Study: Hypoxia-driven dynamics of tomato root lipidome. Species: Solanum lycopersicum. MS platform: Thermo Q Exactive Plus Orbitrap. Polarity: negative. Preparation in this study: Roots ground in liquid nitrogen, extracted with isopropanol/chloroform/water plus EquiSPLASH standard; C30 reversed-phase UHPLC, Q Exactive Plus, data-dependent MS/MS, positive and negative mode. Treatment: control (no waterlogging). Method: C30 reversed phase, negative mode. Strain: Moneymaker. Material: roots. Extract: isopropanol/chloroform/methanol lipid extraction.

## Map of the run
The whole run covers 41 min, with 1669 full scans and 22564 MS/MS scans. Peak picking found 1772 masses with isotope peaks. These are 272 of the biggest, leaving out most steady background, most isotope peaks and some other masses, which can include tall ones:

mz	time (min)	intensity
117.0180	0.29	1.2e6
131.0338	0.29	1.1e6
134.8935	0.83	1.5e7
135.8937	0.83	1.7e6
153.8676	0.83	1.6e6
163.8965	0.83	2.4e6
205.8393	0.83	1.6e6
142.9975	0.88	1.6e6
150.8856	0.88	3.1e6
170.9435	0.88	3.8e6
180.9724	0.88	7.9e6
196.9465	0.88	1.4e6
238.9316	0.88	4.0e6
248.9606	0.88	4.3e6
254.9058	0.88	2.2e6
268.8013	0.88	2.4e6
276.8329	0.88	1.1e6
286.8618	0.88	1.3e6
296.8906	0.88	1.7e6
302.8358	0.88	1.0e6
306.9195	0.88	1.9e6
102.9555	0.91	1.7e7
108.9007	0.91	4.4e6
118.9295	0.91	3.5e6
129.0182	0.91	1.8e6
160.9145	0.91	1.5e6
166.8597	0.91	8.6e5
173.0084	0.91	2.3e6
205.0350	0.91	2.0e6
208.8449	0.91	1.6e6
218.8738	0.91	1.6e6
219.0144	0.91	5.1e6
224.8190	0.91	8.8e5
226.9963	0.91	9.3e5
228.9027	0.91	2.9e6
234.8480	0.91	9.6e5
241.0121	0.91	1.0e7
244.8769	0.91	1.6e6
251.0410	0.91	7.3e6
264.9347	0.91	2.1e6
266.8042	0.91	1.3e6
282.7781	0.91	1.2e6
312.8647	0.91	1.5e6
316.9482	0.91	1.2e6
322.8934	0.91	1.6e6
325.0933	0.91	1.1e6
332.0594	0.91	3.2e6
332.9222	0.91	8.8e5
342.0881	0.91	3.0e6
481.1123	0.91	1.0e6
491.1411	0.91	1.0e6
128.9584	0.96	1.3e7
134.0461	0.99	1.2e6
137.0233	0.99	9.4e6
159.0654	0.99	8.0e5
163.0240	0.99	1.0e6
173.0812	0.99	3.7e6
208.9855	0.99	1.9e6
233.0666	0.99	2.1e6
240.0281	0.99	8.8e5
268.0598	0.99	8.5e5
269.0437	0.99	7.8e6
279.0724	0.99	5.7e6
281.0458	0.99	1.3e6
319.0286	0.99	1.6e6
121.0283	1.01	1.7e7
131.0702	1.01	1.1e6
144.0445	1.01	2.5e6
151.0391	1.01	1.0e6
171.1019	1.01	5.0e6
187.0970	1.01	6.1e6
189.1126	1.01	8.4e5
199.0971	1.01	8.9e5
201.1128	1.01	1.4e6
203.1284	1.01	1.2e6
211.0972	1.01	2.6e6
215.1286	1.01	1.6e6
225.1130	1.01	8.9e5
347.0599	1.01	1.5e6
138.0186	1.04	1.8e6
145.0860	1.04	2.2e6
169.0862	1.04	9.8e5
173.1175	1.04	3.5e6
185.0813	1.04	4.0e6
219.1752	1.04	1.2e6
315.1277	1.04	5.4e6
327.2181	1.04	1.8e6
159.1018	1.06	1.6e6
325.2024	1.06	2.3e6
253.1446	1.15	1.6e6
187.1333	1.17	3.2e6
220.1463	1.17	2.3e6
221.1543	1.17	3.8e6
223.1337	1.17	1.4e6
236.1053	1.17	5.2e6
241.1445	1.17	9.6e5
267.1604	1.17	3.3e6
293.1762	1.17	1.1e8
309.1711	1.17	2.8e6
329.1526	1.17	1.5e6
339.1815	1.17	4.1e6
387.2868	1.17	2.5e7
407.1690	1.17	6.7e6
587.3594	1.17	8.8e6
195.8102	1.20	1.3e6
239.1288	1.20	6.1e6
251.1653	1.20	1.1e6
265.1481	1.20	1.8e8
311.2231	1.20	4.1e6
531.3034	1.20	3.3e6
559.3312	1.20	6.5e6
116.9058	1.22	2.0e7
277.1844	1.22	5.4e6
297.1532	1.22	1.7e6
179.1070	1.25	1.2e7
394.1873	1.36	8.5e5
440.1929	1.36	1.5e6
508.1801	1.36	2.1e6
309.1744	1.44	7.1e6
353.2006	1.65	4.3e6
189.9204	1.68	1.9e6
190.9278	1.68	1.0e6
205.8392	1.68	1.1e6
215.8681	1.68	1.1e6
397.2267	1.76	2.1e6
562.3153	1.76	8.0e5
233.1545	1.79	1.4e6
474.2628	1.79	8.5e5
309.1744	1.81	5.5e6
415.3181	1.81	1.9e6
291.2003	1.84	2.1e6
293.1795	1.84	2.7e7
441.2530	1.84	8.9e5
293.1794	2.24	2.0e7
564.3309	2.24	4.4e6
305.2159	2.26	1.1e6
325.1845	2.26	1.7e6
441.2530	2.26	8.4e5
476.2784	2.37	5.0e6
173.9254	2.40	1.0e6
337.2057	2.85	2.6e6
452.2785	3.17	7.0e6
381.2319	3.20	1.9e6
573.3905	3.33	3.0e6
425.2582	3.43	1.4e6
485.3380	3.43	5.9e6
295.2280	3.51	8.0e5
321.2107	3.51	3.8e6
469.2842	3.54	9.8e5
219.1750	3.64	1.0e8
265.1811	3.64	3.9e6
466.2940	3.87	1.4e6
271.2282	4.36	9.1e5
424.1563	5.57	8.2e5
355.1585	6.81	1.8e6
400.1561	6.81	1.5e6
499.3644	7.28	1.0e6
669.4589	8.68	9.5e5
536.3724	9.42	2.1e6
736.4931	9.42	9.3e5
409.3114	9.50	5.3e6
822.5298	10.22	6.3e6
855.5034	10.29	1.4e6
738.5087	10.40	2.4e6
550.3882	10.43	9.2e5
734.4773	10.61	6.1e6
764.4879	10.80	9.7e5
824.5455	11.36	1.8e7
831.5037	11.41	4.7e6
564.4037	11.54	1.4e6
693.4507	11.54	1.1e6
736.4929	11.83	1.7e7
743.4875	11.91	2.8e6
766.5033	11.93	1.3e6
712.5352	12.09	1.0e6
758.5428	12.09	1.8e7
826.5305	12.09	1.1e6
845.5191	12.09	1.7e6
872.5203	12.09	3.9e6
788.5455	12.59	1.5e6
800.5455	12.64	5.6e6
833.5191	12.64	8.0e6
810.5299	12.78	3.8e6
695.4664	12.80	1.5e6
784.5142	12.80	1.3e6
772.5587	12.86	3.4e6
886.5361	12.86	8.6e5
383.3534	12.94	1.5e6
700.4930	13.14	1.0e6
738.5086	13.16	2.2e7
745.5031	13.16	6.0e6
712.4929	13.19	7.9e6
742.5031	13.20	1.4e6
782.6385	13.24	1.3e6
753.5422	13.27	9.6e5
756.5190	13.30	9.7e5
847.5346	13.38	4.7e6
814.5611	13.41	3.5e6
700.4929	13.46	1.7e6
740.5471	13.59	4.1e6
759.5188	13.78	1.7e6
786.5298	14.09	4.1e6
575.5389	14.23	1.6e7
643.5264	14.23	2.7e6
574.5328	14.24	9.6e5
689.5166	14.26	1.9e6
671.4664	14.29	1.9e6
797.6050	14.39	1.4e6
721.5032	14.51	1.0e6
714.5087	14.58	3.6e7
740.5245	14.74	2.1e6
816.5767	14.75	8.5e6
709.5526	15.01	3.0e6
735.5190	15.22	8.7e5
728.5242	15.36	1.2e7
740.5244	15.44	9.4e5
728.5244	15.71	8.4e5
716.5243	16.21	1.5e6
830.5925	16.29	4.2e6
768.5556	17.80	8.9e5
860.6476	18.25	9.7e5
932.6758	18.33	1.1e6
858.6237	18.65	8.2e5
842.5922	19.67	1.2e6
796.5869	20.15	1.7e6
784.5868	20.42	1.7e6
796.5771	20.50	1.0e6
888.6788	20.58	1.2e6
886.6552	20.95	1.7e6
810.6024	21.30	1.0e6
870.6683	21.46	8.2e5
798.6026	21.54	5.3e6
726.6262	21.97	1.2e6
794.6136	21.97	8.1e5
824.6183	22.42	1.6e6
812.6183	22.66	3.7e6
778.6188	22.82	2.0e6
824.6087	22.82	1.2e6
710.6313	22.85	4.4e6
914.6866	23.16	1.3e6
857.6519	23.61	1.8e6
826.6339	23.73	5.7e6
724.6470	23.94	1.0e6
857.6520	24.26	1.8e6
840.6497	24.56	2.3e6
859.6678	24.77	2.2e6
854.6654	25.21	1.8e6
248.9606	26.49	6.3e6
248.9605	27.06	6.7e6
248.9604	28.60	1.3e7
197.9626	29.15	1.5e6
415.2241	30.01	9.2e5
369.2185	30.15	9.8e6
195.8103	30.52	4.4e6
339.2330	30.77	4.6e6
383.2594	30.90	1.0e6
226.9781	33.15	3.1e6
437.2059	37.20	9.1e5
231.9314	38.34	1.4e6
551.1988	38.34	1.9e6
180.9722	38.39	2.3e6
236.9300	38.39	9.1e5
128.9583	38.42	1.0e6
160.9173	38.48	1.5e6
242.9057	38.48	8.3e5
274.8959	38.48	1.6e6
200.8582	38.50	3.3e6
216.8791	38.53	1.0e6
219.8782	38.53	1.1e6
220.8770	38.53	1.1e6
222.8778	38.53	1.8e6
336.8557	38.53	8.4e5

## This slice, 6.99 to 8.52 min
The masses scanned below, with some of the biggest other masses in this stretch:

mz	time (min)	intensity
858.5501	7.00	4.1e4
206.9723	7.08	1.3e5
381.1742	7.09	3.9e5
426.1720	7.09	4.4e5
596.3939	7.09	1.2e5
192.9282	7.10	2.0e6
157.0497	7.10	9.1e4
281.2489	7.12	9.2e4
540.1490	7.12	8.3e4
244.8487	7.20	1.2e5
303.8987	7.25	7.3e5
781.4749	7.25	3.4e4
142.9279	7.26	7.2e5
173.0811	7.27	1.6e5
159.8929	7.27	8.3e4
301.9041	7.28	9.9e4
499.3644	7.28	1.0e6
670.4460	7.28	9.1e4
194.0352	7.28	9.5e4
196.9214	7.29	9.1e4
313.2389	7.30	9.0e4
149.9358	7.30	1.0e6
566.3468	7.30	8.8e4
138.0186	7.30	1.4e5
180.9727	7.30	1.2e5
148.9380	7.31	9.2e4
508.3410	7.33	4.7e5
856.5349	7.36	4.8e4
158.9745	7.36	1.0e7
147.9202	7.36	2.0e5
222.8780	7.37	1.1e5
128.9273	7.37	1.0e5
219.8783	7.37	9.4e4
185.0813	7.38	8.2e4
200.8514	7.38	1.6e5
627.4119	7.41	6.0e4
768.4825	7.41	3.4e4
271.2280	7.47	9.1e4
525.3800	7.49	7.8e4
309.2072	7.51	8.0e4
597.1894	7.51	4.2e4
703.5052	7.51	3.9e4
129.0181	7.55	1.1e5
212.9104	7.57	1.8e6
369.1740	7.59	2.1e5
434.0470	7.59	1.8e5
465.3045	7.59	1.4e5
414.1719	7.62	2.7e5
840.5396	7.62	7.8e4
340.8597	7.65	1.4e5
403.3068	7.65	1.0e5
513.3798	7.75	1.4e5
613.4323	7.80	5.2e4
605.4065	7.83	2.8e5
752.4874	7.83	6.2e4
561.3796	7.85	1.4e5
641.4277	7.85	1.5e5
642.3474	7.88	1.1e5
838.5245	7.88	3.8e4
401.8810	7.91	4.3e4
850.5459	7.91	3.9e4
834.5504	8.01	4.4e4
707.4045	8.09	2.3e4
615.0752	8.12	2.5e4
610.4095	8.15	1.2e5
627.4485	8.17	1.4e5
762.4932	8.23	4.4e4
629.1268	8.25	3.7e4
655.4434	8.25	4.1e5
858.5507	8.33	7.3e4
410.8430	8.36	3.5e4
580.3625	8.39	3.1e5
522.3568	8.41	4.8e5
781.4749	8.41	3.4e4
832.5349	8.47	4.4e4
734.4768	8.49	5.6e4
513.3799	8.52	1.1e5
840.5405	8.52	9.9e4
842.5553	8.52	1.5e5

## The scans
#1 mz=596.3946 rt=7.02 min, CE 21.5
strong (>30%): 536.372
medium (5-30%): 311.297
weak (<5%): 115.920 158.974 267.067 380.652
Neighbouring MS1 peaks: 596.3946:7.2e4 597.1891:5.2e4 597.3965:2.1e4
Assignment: LPC 20:0, C28H58NO7P, [M+HCOO]-; lysophosphatidylcholine by its class-specific fragments. The spectrum gives chain length, not branching or attachment site.
Peak formulas, by exact mass:
311.297: C20H39O2-
536.372: C27H55NO7P- (loss of C2H4O2)

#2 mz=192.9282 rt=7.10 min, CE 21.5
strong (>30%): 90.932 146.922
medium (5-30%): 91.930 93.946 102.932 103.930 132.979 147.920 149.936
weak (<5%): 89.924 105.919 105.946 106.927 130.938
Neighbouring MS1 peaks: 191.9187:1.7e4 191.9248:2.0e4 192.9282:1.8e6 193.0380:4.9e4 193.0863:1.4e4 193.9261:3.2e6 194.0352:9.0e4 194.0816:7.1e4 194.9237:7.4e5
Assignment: Likely inorganic or metal-containing ion. Estimated probability 0.80.

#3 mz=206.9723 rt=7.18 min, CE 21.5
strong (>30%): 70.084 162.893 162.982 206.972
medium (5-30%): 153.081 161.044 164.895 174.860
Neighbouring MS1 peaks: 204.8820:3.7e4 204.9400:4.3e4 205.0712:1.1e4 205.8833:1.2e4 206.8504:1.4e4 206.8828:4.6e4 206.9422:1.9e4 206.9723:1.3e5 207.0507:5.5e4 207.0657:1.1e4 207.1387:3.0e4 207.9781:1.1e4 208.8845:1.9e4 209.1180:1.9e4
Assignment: Likely inorganic or metal-containing ion. Estimated probability 0.80. The spectrum may be mixed.

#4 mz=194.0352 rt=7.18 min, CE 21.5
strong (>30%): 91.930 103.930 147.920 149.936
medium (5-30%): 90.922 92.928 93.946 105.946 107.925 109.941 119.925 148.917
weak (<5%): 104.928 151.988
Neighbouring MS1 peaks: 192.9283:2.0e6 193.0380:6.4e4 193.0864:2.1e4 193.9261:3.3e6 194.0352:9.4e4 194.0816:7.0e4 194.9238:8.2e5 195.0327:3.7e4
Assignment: Likely inorganic or metal-containing ion. Estimated probability 0.80. The spectrum may be mixed.

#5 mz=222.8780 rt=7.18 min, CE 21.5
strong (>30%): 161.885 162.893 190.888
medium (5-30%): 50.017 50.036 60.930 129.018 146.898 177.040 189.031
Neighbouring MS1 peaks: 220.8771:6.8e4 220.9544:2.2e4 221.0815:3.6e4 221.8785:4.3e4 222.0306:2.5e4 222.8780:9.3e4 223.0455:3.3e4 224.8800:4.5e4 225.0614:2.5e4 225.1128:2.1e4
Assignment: Likely inorganic or metal-containing ion. Estimated probability 0.80.

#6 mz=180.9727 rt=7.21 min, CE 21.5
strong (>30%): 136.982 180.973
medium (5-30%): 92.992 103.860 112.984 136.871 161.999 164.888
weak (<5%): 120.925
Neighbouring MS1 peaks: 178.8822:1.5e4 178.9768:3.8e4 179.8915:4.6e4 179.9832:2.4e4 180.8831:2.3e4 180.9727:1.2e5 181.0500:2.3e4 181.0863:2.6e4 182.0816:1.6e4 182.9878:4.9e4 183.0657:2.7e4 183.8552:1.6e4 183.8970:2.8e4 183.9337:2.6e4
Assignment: Likely inorganic or metal-containing ion. Estimated probability 0.80.

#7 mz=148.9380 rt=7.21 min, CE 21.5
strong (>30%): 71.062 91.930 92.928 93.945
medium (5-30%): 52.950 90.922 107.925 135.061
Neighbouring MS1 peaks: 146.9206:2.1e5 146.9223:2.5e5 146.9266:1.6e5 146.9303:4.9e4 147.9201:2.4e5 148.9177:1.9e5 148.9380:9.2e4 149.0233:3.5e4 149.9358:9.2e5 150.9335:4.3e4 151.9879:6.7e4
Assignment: Likely inorganic or metal-containing ion. Estimated probability 0.80. The spectrum may be mixed.

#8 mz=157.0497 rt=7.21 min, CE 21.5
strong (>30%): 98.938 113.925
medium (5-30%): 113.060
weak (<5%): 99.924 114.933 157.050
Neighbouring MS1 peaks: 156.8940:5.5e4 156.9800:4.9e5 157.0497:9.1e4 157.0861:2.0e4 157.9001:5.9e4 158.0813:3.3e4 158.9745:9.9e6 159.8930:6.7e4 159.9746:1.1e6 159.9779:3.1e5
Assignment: Likely inorganic or metal-containing ion. Estimated probability 0.80. The spectrum may be mixed.

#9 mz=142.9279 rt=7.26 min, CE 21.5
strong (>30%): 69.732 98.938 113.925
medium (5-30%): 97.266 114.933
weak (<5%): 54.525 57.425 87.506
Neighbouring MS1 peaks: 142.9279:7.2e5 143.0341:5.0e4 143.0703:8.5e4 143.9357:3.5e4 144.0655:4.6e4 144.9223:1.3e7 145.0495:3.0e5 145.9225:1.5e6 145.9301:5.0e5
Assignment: Likely inorganic or metal-containing ion. A better scan would help confirm this. Estimated probability 0.78.

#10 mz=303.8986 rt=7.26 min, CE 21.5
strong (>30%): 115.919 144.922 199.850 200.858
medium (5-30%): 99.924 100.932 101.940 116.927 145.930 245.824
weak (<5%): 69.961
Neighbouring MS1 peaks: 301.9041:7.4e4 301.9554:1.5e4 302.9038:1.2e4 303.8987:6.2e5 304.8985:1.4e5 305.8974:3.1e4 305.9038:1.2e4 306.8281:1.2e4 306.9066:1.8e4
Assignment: Likely inorganic or metal-containing ion. Estimated probability 0.80.

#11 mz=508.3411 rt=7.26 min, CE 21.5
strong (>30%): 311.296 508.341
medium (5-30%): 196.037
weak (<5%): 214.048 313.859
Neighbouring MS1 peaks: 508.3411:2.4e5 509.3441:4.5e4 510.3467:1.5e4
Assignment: LPE 20:0, C25H52NO7P, [M-H]-; lysophosphatidylethanolamine by its class-specific fragments.
Peak formulas, by exact mass:
196.037: C5H11NO5P-
311.296: C20H39O2-
508.341: C25H51NO7P- (precursor)

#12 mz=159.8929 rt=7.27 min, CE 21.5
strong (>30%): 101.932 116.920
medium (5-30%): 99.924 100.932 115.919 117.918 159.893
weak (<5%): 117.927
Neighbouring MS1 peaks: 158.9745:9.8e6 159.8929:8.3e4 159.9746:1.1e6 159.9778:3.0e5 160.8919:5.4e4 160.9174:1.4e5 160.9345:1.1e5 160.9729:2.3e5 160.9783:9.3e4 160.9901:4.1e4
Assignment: Likely inorganic or metal-containing ion. Estimated probability 0.80. The spectrum may be mixed.

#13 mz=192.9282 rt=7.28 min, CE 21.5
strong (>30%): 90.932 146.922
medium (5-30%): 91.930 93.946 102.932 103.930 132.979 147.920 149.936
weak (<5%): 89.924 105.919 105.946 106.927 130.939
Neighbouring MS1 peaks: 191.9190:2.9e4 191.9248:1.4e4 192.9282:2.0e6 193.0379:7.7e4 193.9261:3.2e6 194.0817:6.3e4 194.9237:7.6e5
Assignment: Likely inorganic or metal-containing ion. Estimated probability 0.80.

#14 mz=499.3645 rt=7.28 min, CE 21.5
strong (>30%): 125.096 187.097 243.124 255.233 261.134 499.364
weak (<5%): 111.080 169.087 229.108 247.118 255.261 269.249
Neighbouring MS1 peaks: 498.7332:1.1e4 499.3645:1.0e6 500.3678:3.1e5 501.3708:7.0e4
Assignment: Composition C28H51O7-; not identified further. Estimated probability 1.00. Likely class: Glycerolipids.
Peak formulas, by exact mass:
169.087: C9H13O3-
187.097: C9H15O4-
243.124: C12H19O5-
255.233: C16H31O2-
261.134: C12H21O6-
499.364: C28H51O7- (precursor)

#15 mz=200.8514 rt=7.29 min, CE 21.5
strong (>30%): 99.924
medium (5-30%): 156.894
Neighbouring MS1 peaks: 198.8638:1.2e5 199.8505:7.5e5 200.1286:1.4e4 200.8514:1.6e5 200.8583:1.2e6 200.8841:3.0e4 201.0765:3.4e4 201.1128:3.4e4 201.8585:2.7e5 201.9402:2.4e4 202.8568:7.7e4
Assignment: Likely inorganic or metal-containing ion. A better scan would help confirm this. Estimated probability 0.78. The spectrum may be mixed.

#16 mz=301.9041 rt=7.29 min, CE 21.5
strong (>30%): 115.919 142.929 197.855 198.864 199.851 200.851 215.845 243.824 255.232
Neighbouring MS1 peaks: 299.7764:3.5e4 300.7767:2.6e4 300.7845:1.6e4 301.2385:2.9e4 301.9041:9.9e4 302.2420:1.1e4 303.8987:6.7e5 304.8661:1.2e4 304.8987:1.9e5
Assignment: Likely inorganic or metal-containing ion. Estimated probability 0.80.

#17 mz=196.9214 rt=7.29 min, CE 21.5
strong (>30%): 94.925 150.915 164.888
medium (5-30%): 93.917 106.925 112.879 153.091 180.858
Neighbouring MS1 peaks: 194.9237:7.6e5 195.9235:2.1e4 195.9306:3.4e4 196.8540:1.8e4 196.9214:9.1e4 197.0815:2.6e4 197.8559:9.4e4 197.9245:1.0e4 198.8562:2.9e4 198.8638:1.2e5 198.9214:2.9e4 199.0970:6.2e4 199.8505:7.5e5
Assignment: Likely inorganic or metal-containing ion. Estimated probability 0.80.

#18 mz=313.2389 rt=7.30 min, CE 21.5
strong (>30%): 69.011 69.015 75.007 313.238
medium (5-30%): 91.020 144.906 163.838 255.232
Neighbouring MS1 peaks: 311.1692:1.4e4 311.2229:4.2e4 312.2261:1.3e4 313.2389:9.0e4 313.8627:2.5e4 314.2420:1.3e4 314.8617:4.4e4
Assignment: Tentative composition C18H33O4-.

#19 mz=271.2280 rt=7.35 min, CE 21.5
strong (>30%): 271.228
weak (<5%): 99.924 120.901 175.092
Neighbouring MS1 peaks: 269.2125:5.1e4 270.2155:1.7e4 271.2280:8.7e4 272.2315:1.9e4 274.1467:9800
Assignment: Tentative composition C16H31O3-.

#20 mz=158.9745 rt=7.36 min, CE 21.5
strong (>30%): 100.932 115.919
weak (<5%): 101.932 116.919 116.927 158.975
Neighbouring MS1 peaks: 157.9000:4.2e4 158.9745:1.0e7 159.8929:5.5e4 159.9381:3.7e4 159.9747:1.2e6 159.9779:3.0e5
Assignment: Likely inorganic or metal-containing ion. Estimated probability 0.80.

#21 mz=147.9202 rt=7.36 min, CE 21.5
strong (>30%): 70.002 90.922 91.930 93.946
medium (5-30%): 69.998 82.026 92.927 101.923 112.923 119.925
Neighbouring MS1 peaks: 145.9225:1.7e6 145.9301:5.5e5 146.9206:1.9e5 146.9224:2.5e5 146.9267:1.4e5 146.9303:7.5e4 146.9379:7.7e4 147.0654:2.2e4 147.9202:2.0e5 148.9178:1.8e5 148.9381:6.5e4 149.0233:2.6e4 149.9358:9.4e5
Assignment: Likely inorganic or metal-containing ion. Estimated probability 0.80.

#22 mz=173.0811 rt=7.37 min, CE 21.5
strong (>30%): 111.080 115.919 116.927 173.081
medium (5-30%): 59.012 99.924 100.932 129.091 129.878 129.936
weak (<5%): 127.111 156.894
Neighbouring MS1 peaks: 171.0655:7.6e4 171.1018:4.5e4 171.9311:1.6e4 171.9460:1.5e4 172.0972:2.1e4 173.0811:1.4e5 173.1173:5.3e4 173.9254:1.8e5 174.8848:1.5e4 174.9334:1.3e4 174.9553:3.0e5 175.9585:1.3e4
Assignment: Likely inorganic or metal-containing ion. A better scan would help confirm this. Estimated probability 0.78.

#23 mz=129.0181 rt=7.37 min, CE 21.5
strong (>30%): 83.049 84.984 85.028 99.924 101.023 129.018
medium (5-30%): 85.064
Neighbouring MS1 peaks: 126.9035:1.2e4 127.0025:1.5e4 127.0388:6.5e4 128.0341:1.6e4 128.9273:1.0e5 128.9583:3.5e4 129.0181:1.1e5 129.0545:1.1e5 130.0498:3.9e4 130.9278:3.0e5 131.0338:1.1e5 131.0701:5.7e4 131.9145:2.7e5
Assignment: Likely inorganic or metal-containing ion. Estimated probability 0.80. The spectrum may be mixed.

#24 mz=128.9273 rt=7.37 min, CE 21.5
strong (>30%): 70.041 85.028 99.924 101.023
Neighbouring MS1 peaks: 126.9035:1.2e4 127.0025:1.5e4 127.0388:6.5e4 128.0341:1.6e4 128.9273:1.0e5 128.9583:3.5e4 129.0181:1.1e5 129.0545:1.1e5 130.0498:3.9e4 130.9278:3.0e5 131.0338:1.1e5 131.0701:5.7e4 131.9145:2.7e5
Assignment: Likely inorganic or metal-containing ion. A better scan would help confirm this. Estimated probability 0.78. The spectrum may be mixed.

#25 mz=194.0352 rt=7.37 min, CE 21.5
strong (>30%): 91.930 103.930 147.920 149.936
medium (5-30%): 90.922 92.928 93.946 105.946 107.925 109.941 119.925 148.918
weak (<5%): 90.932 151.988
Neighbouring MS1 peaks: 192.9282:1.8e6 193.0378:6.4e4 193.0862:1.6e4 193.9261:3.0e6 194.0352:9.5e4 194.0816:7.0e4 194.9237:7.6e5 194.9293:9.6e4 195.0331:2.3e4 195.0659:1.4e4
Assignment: Likely inorganic or metal-containing ion. Estimated probability 0.80. The spectrum may be mixed.

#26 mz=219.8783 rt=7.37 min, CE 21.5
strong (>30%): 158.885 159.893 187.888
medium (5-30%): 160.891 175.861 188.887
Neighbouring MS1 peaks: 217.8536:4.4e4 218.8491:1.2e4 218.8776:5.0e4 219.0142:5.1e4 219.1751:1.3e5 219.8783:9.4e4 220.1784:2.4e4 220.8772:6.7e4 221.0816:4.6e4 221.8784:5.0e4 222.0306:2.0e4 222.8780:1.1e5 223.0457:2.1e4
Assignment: Likely inorganic or metal-containing ion. Estimated probability 0.80. The spectrum may be mixed.

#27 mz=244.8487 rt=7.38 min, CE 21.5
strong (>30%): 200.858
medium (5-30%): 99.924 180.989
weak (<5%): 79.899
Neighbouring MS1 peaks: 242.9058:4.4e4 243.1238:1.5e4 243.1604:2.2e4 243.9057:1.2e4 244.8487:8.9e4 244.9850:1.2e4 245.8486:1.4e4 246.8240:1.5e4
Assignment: Likely inorganic or metal-containing ion. A better scan would help confirm this. Estimated probability 0.78.

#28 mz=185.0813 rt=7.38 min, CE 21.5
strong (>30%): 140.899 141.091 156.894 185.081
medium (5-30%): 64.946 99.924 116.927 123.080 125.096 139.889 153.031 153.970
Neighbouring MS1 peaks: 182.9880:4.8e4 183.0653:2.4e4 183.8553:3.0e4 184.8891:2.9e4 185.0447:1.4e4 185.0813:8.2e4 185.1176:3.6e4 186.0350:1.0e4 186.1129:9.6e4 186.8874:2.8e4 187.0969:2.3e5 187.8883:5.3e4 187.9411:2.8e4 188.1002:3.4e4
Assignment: Precursor loses CO2 to 141.091. Formula: undetermined. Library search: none.

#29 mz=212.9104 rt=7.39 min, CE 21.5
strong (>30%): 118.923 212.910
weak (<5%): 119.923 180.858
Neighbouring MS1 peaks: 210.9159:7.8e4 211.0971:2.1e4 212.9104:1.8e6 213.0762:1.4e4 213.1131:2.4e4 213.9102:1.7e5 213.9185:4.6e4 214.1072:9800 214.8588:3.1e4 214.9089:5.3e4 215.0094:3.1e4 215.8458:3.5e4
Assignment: Likely inorganic or metal-containing ion. Estimated probability 0.80.

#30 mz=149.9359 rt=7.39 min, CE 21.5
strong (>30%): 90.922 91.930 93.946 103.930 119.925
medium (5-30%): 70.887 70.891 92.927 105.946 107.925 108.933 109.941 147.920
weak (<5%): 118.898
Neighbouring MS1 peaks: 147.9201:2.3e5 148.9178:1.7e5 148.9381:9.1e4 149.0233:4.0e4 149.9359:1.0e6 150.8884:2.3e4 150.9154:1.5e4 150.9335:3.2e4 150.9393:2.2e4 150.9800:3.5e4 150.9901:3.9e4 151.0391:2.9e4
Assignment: Likely inorganic or metal-containing ion. Estimated probability 0.80.

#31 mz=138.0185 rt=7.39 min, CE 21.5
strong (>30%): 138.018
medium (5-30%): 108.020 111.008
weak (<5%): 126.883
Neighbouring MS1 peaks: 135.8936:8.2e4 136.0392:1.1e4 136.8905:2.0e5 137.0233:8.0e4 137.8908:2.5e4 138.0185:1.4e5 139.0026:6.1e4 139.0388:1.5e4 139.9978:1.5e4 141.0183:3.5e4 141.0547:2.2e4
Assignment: Likely inorganic or metal-containing ion. A better scan would help confirm this. Estimated probability 0.78.

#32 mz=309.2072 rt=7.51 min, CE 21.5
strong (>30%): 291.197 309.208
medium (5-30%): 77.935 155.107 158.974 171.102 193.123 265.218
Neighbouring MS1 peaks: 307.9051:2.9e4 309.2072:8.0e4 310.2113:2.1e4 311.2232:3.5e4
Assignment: C18H29O4-; most likely C18H30O4 as [M-H]-. No structure assigned. Estimated probability 0.95. Likely class: Fatty Acyls.
Peak formulas, by exact mass:
155.107: C9H15O2-
171.102: C9H15O3-
193.123: C12H17O2-
265.218: C17H29O2- (loss of CO2)
291.197: C18H27O3- (loss of H2O)
309.208: C18H29O4- (precursor)

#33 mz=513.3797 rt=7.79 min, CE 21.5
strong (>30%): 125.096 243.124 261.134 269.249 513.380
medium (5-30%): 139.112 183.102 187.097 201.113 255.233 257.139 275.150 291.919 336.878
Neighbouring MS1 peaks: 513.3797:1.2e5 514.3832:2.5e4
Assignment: Tentative composition C29H53O7-.
Peak formulas, by exact mass:
139.112: C9H15O-
187.097: C9H15O4-
201.113: C10H17O4-
243.124: C12H19O5-
255.233: C16H31O2-
257.139: C13H21O5-
261.134: C12H21O6-
269.249: C17H33O2-
275.150: C13H23O6-
513.380: C29H53O7- (precursor)

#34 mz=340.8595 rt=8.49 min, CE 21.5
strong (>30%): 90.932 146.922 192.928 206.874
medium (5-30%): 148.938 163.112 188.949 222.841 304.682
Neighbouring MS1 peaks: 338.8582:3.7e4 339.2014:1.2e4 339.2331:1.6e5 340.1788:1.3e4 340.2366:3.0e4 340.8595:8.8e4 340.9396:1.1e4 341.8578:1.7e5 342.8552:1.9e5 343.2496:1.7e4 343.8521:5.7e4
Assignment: Likely inorganic or metal-containing ion. Estimated probability 0.80.

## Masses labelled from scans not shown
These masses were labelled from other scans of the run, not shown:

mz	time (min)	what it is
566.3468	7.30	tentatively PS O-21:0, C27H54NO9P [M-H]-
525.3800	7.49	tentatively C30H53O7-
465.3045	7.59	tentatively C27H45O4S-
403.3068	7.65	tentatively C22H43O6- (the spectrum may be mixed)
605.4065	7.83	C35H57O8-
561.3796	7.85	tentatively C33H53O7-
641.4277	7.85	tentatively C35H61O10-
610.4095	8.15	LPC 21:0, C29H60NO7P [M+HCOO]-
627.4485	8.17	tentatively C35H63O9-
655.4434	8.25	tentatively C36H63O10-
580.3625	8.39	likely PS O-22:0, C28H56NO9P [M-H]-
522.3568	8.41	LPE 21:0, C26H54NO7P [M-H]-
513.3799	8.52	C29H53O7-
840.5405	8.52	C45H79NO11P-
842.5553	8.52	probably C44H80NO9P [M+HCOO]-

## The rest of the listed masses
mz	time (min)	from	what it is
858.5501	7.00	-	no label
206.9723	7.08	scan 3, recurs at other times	probably an inorganic or metal-containing ion (perhaps background, or a peak's tail)
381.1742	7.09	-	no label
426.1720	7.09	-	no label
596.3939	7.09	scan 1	LPC 20:0, C28H58NO7P [M+HCOO]-
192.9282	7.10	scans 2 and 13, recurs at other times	probably an inorganic or metal-containing ion (perhaps background, or a peak's tail)
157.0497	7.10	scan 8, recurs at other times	probably an inorganic or metal-containing ion (perhaps background, or a peak's tail)
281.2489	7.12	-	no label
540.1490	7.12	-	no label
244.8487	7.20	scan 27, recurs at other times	probably an inorganic or metal-containing ion (perhaps background, or a peak's tail)
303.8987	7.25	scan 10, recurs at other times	probably an inorganic or metal-containing ion (perhaps background, or a peak's tail)
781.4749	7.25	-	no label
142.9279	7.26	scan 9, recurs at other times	probably an inorganic or metal-containing ion (perhaps background, or a peak's tail)
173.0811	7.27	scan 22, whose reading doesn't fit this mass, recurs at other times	no label (perhaps background, or a peak's tail)
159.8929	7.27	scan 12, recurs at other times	probably an inorganic or metal-containing ion (perhaps background, or a peak's tail)
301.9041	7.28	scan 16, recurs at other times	probably an inorganic or metal-containing ion (perhaps background, or a peak's tail)
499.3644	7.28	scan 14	C28H51O7-
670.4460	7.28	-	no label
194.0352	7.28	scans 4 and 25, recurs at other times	probably an inorganic or metal-containing ion (perhaps background, or a peak's tail)
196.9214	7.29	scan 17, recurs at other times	probably an inorganic or metal-containing ion (perhaps background, or a peak's tail)
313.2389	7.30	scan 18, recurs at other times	tentatively C18H33O4- (perhaps background, or a peak's tail)
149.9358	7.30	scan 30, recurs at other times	probably an inorganic or metal-containing ion (perhaps background, or a peak's tail)
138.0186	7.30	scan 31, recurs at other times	probably an inorganic or metal-containing ion (perhaps background, or a peak's tail)
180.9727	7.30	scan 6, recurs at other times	probably an inorganic or metal-containing ion (perhaps background, or a peak's tail)
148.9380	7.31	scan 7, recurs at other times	probably an inorganic or metal-containing ion (perhaps background, or a peak's tail)
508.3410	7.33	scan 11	LPE 20:0, C25H52NO7P [M-H]-
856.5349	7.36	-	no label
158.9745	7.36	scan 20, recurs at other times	probably an inorganic or metal-containing ion (perhaps background, or a peak's tail)
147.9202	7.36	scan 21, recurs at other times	probably an inorganic or metal-containing ion (perhaps background, or a peak's tail)
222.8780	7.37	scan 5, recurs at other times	probably an inorganic or metal-containing ion (perhaps background, or a peak's tail)
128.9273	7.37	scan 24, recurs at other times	probably an inorganic or metal-containing ion (perhaps background, or a peak's tail)
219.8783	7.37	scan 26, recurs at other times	probably an inorganic or metal-containing ion (perhaps background, or a peak's tail)
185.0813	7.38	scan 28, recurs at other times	no label (perhaps background, or a peak's tail)
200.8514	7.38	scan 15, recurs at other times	probably an inorganic or metal-containing ion (perhaps background, or a peak's tail)
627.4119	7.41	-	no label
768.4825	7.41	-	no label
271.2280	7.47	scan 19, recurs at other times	tentatively C16H31O3- (perhaps background, or a peak's tail)
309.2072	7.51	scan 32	probably C18H30O4 [M-H]-
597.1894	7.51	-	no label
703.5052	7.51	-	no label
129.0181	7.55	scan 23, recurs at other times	probably an inorganic or metal-containing ion (perhaps background, or a peak's tail)
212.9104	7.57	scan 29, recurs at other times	probably an inorganic or metal-containing ion (perhaps background, or a peak's tail)
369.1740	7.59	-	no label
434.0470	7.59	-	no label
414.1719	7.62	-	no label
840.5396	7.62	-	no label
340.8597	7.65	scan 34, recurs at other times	probably an inorganic or metal-containing ion (perhaps background, or a peak's tail)
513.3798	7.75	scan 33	tentatively C29H53O7-
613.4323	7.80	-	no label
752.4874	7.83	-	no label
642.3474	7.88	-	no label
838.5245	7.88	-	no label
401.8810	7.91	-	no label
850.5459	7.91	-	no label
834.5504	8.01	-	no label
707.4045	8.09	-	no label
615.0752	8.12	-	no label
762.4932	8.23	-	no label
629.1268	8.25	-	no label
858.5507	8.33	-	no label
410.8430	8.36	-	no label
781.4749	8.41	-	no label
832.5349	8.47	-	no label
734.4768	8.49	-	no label